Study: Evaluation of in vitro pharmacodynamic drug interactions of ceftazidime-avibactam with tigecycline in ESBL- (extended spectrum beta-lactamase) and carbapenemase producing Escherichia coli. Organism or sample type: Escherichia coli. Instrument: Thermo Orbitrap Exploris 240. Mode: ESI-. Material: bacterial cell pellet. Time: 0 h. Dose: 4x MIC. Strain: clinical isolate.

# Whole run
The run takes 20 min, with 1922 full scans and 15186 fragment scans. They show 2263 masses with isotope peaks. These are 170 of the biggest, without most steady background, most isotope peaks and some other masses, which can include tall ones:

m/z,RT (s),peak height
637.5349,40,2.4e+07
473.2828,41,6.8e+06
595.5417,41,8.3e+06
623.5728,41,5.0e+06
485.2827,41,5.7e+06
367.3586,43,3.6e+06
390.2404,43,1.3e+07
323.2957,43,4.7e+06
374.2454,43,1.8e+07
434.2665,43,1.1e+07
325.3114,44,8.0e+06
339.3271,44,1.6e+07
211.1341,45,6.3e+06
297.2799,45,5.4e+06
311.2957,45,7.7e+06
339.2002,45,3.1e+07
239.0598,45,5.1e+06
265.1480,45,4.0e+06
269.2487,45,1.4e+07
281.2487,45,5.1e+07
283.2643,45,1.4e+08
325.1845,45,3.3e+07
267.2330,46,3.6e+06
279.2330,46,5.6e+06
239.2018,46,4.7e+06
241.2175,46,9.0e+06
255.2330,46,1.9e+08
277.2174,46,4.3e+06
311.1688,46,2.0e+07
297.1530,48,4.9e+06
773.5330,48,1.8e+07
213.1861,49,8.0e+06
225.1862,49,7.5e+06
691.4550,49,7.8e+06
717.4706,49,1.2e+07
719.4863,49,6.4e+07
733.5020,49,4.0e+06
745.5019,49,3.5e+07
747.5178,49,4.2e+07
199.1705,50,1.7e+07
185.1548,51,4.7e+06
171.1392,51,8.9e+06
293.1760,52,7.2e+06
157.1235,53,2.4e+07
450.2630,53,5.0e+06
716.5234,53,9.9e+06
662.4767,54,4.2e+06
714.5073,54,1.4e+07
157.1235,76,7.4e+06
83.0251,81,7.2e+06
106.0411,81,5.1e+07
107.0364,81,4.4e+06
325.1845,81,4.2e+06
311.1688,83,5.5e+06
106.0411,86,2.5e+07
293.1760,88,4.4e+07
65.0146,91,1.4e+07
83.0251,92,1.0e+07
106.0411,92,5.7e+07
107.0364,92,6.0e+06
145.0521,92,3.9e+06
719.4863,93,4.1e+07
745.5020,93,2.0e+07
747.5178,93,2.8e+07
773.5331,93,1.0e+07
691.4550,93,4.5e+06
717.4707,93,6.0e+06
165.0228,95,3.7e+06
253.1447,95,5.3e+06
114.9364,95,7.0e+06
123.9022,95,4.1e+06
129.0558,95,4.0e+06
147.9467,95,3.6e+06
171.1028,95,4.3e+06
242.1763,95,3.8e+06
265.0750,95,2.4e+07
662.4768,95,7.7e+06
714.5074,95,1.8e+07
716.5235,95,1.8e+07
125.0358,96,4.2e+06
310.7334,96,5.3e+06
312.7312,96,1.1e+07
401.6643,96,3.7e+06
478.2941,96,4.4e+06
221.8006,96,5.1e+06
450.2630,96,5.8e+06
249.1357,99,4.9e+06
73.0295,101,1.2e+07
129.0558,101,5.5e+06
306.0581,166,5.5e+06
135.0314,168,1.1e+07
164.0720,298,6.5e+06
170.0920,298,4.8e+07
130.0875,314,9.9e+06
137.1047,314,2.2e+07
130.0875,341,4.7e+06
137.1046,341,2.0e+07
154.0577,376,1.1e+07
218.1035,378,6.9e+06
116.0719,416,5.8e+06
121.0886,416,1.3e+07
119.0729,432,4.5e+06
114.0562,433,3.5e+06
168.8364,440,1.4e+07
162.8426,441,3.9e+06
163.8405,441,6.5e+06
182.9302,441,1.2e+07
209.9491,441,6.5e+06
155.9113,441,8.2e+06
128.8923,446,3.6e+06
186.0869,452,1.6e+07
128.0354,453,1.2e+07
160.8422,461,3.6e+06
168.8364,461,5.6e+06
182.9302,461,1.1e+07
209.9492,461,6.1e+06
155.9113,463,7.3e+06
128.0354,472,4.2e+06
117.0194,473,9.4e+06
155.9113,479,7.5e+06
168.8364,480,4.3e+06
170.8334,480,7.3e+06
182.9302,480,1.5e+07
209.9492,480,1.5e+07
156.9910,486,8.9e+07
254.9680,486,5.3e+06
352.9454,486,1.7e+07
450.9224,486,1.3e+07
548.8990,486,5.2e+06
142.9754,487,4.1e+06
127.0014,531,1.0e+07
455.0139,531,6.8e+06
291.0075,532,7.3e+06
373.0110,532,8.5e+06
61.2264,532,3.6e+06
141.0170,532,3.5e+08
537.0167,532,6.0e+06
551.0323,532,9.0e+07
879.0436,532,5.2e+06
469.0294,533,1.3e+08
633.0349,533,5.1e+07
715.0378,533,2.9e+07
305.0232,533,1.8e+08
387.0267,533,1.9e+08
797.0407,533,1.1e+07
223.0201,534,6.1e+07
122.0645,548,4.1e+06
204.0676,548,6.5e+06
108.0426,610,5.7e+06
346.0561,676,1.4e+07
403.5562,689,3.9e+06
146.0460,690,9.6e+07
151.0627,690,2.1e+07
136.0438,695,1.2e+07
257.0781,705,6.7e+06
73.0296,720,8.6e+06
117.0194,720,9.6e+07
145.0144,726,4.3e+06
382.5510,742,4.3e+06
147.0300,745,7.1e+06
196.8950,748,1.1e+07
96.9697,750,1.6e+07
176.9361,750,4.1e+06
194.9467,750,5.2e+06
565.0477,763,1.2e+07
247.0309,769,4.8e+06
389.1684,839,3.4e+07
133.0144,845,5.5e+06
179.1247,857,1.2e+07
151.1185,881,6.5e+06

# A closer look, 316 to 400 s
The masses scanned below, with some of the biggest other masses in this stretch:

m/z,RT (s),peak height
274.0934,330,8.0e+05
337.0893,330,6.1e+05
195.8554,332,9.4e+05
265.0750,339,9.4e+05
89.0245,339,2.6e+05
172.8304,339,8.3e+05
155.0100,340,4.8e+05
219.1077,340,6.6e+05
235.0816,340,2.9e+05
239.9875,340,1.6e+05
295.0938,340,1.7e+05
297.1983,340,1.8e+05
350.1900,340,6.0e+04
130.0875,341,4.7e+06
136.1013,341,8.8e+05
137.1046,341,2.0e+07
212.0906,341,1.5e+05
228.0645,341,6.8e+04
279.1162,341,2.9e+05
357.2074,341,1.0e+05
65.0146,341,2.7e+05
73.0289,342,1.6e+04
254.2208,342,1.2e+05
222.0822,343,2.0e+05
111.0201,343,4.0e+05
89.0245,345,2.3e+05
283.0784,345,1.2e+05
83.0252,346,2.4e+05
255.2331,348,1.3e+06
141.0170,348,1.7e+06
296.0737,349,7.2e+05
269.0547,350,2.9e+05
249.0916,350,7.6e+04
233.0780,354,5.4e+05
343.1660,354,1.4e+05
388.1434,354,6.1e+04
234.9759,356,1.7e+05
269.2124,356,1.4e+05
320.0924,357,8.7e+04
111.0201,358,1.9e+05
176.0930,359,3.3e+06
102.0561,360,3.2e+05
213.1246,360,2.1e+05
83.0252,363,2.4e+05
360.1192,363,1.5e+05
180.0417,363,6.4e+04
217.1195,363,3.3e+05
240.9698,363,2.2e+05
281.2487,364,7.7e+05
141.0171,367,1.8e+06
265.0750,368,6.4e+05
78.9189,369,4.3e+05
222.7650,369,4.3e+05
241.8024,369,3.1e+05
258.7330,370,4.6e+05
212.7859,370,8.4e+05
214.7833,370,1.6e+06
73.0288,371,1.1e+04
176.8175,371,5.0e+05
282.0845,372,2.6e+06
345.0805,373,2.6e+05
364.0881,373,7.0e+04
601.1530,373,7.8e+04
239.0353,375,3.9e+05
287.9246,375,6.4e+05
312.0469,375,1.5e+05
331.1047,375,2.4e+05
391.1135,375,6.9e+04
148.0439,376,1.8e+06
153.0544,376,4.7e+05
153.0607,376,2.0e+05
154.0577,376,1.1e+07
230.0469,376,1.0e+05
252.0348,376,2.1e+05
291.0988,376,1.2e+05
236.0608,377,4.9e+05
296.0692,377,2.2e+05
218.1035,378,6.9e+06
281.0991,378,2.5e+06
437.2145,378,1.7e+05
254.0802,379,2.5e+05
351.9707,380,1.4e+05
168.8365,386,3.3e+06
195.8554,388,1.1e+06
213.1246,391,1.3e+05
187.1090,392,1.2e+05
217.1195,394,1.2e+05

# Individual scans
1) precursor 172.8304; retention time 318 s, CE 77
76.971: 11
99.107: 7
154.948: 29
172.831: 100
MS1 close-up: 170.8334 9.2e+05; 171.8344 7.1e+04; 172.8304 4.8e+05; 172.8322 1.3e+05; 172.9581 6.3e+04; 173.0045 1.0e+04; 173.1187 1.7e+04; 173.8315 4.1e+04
Reads as inorganic or metal-containing ion. This scan alone may not settle the call.

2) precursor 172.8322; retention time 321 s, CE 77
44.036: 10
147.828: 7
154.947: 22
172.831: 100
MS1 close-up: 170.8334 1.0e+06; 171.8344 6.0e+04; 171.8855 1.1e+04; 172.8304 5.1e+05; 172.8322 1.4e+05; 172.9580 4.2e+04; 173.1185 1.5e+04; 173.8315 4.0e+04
Reads as inorganic or metal-containing ion. This scan alone may not settle the call.

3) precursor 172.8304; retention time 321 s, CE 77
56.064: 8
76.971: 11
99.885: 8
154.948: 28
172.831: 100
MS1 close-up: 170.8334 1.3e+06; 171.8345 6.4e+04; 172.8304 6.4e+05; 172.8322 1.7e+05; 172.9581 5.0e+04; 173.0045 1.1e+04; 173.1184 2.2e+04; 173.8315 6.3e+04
Reads as inorganic or metal-containing ion.

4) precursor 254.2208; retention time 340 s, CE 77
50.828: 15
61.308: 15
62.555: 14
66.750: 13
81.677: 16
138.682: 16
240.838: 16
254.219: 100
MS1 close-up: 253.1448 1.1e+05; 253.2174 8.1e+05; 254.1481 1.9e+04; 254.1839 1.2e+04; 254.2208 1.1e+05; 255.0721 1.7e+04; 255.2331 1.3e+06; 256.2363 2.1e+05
The ion is C16H29O2-. What was isolated is the M+1 isotope of that ion.

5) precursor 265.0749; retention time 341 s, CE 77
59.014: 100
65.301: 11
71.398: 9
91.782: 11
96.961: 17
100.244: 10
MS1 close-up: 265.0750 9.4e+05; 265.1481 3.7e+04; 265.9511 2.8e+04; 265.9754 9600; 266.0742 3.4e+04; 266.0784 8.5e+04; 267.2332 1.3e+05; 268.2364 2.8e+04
The ion is C10H17O6S-. This scan alone may not settle the call.
Peaks: 59.014 C2H3O2-; 96.961 HO4S-

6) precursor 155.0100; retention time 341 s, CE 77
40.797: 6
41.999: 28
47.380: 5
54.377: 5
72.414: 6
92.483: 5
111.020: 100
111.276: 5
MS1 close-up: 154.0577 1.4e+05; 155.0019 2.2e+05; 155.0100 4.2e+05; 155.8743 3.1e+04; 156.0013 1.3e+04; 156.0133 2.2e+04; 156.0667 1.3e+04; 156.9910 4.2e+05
Ion C5H3N2O4-, likely [M-H]- of C5H4N2O4; structure open.
Structure candidates for C5H4N2O4 [M-H]-, most likely first: Orotic acid, O=C(O)c1cc(O)nc(O)n1 0.36; not listed 0.64
Peaks: 41.999 CNO-; 111.020 C4H3N2O2- loss of CO2

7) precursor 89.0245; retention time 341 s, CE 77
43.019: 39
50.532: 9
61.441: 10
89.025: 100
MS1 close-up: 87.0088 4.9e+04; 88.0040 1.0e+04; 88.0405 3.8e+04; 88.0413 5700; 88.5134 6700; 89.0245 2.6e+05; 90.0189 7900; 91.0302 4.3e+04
The ion is C3H5O3-. This scan alone may not settle the call.
Peaks: 43.019 C2H3O- loss of CH2O2; 89.025 C3H5O3- precursor

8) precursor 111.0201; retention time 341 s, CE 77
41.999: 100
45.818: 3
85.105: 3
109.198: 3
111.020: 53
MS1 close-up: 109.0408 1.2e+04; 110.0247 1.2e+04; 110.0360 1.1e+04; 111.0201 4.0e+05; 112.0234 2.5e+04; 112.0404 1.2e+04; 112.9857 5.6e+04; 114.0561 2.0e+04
The ion is C4H3N2O2-. This scan alone may not settle the call.
Peaks: 41.999 CNO- loss of C3H3NO; 111.020 C4H3N2O2- precursor

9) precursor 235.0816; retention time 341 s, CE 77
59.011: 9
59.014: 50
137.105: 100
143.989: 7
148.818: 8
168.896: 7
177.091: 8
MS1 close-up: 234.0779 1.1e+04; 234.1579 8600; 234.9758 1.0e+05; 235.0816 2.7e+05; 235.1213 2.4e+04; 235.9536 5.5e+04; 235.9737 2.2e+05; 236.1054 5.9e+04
Mass differences fit H3PO4 to 137.105.

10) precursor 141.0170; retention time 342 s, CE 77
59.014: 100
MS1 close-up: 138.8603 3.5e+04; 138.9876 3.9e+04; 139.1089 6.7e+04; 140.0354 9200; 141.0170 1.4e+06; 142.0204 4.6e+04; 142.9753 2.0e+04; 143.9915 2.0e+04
Best ion formula, uncertain: C4H6NaO4-. This ion alone may not settle the call.
Peaks: 59.014 C2H3O2- loss of C2H3NaO2

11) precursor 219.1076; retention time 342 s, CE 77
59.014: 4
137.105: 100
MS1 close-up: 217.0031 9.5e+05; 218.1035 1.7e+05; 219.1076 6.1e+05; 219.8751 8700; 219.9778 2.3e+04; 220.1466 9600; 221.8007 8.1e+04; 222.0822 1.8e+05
Best ion formula, uncertain: C9H16NO5-. What was isolated is the M+1 isotope of that ion.

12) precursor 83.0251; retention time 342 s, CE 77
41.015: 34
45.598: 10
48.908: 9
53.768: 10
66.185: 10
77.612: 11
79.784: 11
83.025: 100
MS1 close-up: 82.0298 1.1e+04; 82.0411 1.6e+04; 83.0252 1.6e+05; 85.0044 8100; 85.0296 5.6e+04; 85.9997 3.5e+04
The ion is C3H3N2O-. This scan alone may not settle the call.

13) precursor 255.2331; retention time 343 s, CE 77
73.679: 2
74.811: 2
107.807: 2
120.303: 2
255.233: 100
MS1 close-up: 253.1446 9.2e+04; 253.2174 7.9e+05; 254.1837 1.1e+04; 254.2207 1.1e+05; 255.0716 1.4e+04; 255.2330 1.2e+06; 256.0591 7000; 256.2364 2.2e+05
The ion is C16H31O2-. This scan alone may not settle the call.

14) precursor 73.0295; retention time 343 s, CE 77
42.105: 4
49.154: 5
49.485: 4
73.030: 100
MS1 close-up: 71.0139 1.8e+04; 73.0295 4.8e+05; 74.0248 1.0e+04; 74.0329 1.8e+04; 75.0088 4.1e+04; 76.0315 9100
Best ion formula, uncertain: C3H5O2-. This scan alone may not settle the call.

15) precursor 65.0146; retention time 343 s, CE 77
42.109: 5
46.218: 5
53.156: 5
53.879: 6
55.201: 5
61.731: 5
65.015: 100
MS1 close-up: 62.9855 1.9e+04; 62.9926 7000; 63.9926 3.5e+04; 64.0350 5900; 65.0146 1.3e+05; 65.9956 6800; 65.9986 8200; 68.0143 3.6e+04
Best ion formula, uncertain: C3HN2-. This scan alone may not settle the call.

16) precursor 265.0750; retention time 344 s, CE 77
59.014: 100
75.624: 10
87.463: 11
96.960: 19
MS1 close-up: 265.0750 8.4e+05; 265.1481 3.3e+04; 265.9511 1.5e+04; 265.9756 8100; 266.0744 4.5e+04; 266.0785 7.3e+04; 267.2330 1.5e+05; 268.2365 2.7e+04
Best ion formula, uncertain: C10H17O6S-. This scan alone may not settle the call.
Peaks: 59.014 C2H3O2-; 96.960 HO4S-

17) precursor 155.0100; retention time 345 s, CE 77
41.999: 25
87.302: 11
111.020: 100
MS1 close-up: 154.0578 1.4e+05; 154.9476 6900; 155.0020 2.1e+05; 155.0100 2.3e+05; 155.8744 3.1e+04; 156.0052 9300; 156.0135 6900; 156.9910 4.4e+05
Ion C5H3N2O4-, likely [M-H]- of C5H4N2O4; structure open.
Structure candidates for C5H4N2O4 [M-H]-, most likely first: Orotic acid, O=C(O)c1cc(O)nc(O)n1 0.36; not listed 0.64
Peaks: 41.999 CNO-; 111.020 C4H3N2O2- loss of CO2

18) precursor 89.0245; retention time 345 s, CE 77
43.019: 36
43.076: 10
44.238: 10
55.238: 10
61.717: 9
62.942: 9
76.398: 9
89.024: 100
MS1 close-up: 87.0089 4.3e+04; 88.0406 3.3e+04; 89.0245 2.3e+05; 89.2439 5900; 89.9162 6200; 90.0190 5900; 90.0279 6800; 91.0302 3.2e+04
The ion is C3H5O3-. This scan alone may not settle the call.

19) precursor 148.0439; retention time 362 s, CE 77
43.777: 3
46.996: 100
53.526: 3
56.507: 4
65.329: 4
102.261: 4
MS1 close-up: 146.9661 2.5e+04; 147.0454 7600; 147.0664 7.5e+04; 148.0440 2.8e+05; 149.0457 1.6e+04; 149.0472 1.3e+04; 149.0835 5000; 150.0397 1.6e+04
Tentatively Methionine, CSCCC(N)C(=O)O (C5H11NO2S, [M-H]-). This scan alone may not settle the call.
Structure candidates for C5H11NO2S [M-H]-, most likely first: Methionine, CSCCC(N)C(=O)O 0.67; not listed 0.33
Peaks: 46.996 CH3S-

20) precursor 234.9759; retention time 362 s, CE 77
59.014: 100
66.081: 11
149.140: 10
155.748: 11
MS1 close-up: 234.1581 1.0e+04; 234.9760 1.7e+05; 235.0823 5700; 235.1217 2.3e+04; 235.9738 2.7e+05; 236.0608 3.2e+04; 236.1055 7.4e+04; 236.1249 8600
Reads as inorganic or metal-containing ion. This scan alone may not settle the call.

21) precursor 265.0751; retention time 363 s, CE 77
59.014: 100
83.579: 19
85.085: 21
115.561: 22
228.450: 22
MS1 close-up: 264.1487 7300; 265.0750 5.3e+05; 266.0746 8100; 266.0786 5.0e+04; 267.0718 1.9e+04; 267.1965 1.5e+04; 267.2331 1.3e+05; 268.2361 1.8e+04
Best ion formula, uncertain: C10H17O6S-. This scan alone may not settle the call.
Peaks: 59.014 C2H3O2-

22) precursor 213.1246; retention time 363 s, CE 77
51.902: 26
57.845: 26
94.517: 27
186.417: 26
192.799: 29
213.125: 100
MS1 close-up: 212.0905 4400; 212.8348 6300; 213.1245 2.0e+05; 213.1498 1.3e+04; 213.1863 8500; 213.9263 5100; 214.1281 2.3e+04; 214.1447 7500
The ion is C10H17N2O3-. This scan alone may not settle the call. Some main peaks are unassigned, so the spectrum may be mixed.

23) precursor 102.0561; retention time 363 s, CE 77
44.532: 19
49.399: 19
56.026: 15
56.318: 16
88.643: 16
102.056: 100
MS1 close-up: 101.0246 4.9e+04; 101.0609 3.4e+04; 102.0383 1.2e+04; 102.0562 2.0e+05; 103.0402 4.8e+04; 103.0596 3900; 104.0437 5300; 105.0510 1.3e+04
The ion is C4H8NO2-. This scan alone may not settle the call.

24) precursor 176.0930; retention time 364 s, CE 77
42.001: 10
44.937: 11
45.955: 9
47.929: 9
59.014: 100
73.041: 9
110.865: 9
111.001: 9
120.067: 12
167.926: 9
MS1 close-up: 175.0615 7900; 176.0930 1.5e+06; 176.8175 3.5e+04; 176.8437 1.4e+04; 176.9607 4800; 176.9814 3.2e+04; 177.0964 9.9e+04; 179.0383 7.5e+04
Best ion formula, uncertain: C7H14NO4-.
Peaks: 59.014 C2H3O2-; 120.067 C4H10NO3- loss of C3H4O

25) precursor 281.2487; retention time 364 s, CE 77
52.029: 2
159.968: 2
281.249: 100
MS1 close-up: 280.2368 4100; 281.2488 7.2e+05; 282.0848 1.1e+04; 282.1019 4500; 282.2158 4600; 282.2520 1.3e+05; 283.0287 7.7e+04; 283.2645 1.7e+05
The ion is C18H33O2-. This scan alone may not settle the call.

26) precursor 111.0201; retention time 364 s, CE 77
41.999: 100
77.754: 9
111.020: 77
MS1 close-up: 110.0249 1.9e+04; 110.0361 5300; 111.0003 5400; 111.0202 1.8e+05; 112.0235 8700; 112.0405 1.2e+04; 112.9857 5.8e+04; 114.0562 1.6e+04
The ion is C4H3N2O2-. This scan alone may not settle the call.
Peaks: 41.999 CNO- loss of C3H3NO; 111.020 C4H3N2O2- precursor

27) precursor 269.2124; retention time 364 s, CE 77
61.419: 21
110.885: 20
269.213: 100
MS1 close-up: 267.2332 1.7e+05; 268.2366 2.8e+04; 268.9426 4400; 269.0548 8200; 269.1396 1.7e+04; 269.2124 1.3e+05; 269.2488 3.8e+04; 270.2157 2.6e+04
The ion is C16H29O3-. This scan alone may not settle the call.

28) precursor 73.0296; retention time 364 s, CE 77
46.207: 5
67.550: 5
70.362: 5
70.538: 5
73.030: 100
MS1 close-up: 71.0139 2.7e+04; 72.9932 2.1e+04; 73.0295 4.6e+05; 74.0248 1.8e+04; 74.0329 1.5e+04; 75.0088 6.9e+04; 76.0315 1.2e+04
Best ion formula, uncertain: C3H5O2-. This scan alone may not settle the call.

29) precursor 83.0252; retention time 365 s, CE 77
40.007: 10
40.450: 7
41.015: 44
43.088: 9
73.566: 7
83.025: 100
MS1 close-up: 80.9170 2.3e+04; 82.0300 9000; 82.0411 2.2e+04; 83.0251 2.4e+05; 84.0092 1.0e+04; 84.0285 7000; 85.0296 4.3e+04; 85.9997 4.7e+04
Ion C3H3N2O-, likely [M-H]- of C3H4N2O; structure open.
Structure candidates for C3H4N2O [M-H]-, most likely first: N-cyanoacetamide, CC(=O)NC#N 0.45; not listed 0.55

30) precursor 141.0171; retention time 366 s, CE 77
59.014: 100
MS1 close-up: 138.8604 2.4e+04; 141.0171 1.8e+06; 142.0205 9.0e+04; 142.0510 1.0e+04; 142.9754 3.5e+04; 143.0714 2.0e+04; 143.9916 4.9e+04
Best ion formula, uncertain: C4H6NaO4-. This ion alone may not settle the call.
Peaks: 59.014 C2H3O2- loss of C2H3NaO2

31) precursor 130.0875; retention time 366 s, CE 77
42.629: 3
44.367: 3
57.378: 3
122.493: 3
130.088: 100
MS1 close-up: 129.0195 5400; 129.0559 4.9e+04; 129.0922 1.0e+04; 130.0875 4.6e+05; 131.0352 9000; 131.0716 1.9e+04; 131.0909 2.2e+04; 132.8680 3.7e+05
The ion is C6H12NO2-. This scan alone may not settle the call.

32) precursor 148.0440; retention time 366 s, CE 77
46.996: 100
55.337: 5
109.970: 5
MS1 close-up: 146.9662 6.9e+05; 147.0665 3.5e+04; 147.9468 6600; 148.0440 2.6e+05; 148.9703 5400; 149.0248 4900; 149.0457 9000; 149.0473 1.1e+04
Tentatively Methionine, CSCCC(N)C(=O)O (C5H11NO2S, [M-H]-). This scan alone may not settle the call.
Structure candidates for C5H11NO2S [M-H]-, most likely first: Methionine, CSCCC(N)C(=O)O 0.56; not listed 0.44
Peaks: 46.996 CH3S-

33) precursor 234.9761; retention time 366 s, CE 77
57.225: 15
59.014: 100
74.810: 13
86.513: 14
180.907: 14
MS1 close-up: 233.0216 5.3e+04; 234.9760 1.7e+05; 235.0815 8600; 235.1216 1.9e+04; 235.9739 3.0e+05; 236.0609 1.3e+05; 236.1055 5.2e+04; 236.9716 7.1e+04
Reads as inorganic or metal-containing ion. This scan alone may not settle the call.

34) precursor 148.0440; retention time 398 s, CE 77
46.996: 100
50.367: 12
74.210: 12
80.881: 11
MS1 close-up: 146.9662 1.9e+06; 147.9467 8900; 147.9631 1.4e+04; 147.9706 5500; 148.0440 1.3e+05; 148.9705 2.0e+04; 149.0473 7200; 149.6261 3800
The ion is C5H10NO2S-.
Structure candidates for C5H11NO2S [M-H]-, most likely first: Methionine, CSCCC(N)C(=O)O 0.11; not listed 0.89
Peaks: 46.996 CH3S-

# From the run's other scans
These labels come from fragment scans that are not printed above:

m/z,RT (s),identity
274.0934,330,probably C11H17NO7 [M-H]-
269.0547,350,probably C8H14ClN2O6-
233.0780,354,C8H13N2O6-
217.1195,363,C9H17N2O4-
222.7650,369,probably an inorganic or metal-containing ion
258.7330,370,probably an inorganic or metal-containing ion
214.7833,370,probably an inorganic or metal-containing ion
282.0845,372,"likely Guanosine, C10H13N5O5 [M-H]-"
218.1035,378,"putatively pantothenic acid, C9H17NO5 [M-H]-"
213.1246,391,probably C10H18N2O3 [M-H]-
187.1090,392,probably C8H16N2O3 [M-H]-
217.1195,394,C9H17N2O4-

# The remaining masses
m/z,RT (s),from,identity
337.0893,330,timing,probably [M+NO3]- of the molecule that gives 274.0934 (C11H17NO7)
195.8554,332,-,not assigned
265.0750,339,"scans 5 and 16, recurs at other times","probably C10H17O6S- (perhaps background, or a peak's tail)"
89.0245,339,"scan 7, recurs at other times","probably C3H5O3- (perhaps background, or a peak's tail)"
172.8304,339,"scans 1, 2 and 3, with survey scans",probably an isotope peak of 170.8334
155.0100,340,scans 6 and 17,probably C5H4N2O4 [M-H]-
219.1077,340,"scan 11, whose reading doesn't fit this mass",not assigned
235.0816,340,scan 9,not assigned
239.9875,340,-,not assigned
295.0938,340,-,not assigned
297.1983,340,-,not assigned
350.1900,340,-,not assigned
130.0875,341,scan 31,probably C6H12NO2-
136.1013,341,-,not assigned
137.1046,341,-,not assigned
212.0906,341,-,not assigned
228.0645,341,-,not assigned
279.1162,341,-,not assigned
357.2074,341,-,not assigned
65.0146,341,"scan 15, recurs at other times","tentatively C3HN2- (perhaps background, or a peak's tail)"
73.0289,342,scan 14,tentatively C3H5O2-
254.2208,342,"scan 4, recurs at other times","perhaps an isotope peak of C16H29O2- (perhaps background, or a peak's tail)"
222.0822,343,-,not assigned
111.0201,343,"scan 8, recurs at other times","probably C4H3N2O2- (perhaps background, or a peak's tail)"
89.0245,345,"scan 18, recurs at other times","probably C3H5O3- (perhaps background, or a peak's tail)"
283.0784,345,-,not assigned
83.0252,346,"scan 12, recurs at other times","probably C3H3N2O- (perhaps background, or a peak's tail)"
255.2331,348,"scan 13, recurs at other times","probably C16H31O2- (perhaps background, or a peak's tail)"
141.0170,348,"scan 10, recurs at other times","tentatively C4H6NaO4- (perhaps background, or a peak's tail)"
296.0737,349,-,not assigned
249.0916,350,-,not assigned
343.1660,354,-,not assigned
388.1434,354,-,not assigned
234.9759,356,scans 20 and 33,probably an inorganic or metal-containing ion
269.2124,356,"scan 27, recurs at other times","probably C16H29O3- (perhaps background, or a peak's tail)"
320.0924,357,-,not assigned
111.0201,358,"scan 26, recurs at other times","probably C4H3N2O2- (perhaps background, or a peak's tail)"
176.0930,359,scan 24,tentatively C7H14NO4-
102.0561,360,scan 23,probably C4H8NO2-
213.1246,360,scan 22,probably C10H17N2O3- (the spectrum may be mixed)
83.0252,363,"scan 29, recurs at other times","probably C3H4N2O [M-H]- (perhaps background, or a peak's tail)"
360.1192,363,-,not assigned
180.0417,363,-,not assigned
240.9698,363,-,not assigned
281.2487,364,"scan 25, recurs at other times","probably C18H33O2- (perhaps background, or a peak's tail)"
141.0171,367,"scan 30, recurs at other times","tentatively C4H6NaO4- (perhaps background, or a peak's tail)"
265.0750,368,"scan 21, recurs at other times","tentatively C10H17O6S- (perhaps background, or a peak's tail)"
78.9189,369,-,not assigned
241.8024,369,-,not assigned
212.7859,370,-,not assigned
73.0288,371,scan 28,tentatively C3H5O2-
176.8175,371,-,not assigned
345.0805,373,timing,probably [M+NO3]- of the molecule that gives 282.0845 (likely Guanosine)
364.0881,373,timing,probably [M-H+CH3COONa]- of the molecule that gives 282.0845 (likely Guanosine)
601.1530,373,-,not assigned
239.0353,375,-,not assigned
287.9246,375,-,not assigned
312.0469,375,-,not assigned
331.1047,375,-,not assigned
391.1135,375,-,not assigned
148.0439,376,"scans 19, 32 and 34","tentatively Methionine, C5H11NO2S [M-H]-"
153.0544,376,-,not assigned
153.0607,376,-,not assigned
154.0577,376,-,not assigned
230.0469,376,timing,probably [M-H+CH3COONa]- of the molecule that gives 148.0439 (tentatively Methionine)
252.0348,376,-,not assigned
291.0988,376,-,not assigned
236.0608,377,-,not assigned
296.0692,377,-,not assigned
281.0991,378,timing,probably [M+NO3]- of the molecule that gives 218.1035 (putatively pantothenic acid)
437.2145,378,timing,probably [2M-H]- of the molecule that gives 218.1035 (putatively pantothenic acid)
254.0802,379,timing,probably [M+Cl]- of the molecule that gives 218.1035 (putatively pantothenic acid)
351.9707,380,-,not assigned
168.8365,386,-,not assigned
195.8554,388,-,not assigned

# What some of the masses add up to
- At 330 s, 2 masses probably come from one molecule, C11H17NO7: 274.0934 [M-H]- and 337.0893 [M+NO3]-.
- At 372 s, 3 masses probably come from one molecule, likely Guanosine (C10H13N5O5): 282.0845 [M-H]-, 345.0805 [M+NO3]- and 364.0881 [M-H+CH3COONa]-.
- At 376 s, 2 masses probably come from one molecule, tentatively Methionine (C5H11NO2S): 148.0439 [M-H]- and 230.0469 [M-H+CH3COONa]-.
- At 378 s, 4 masses probably come from one molecule, putatively pantothenic acid (C9H17NO5): 218.1035 [M-H]-, 254.0802 [M+Cl]-, 281.0991 [M+NO3]- and 437.2145 [2M-H]-.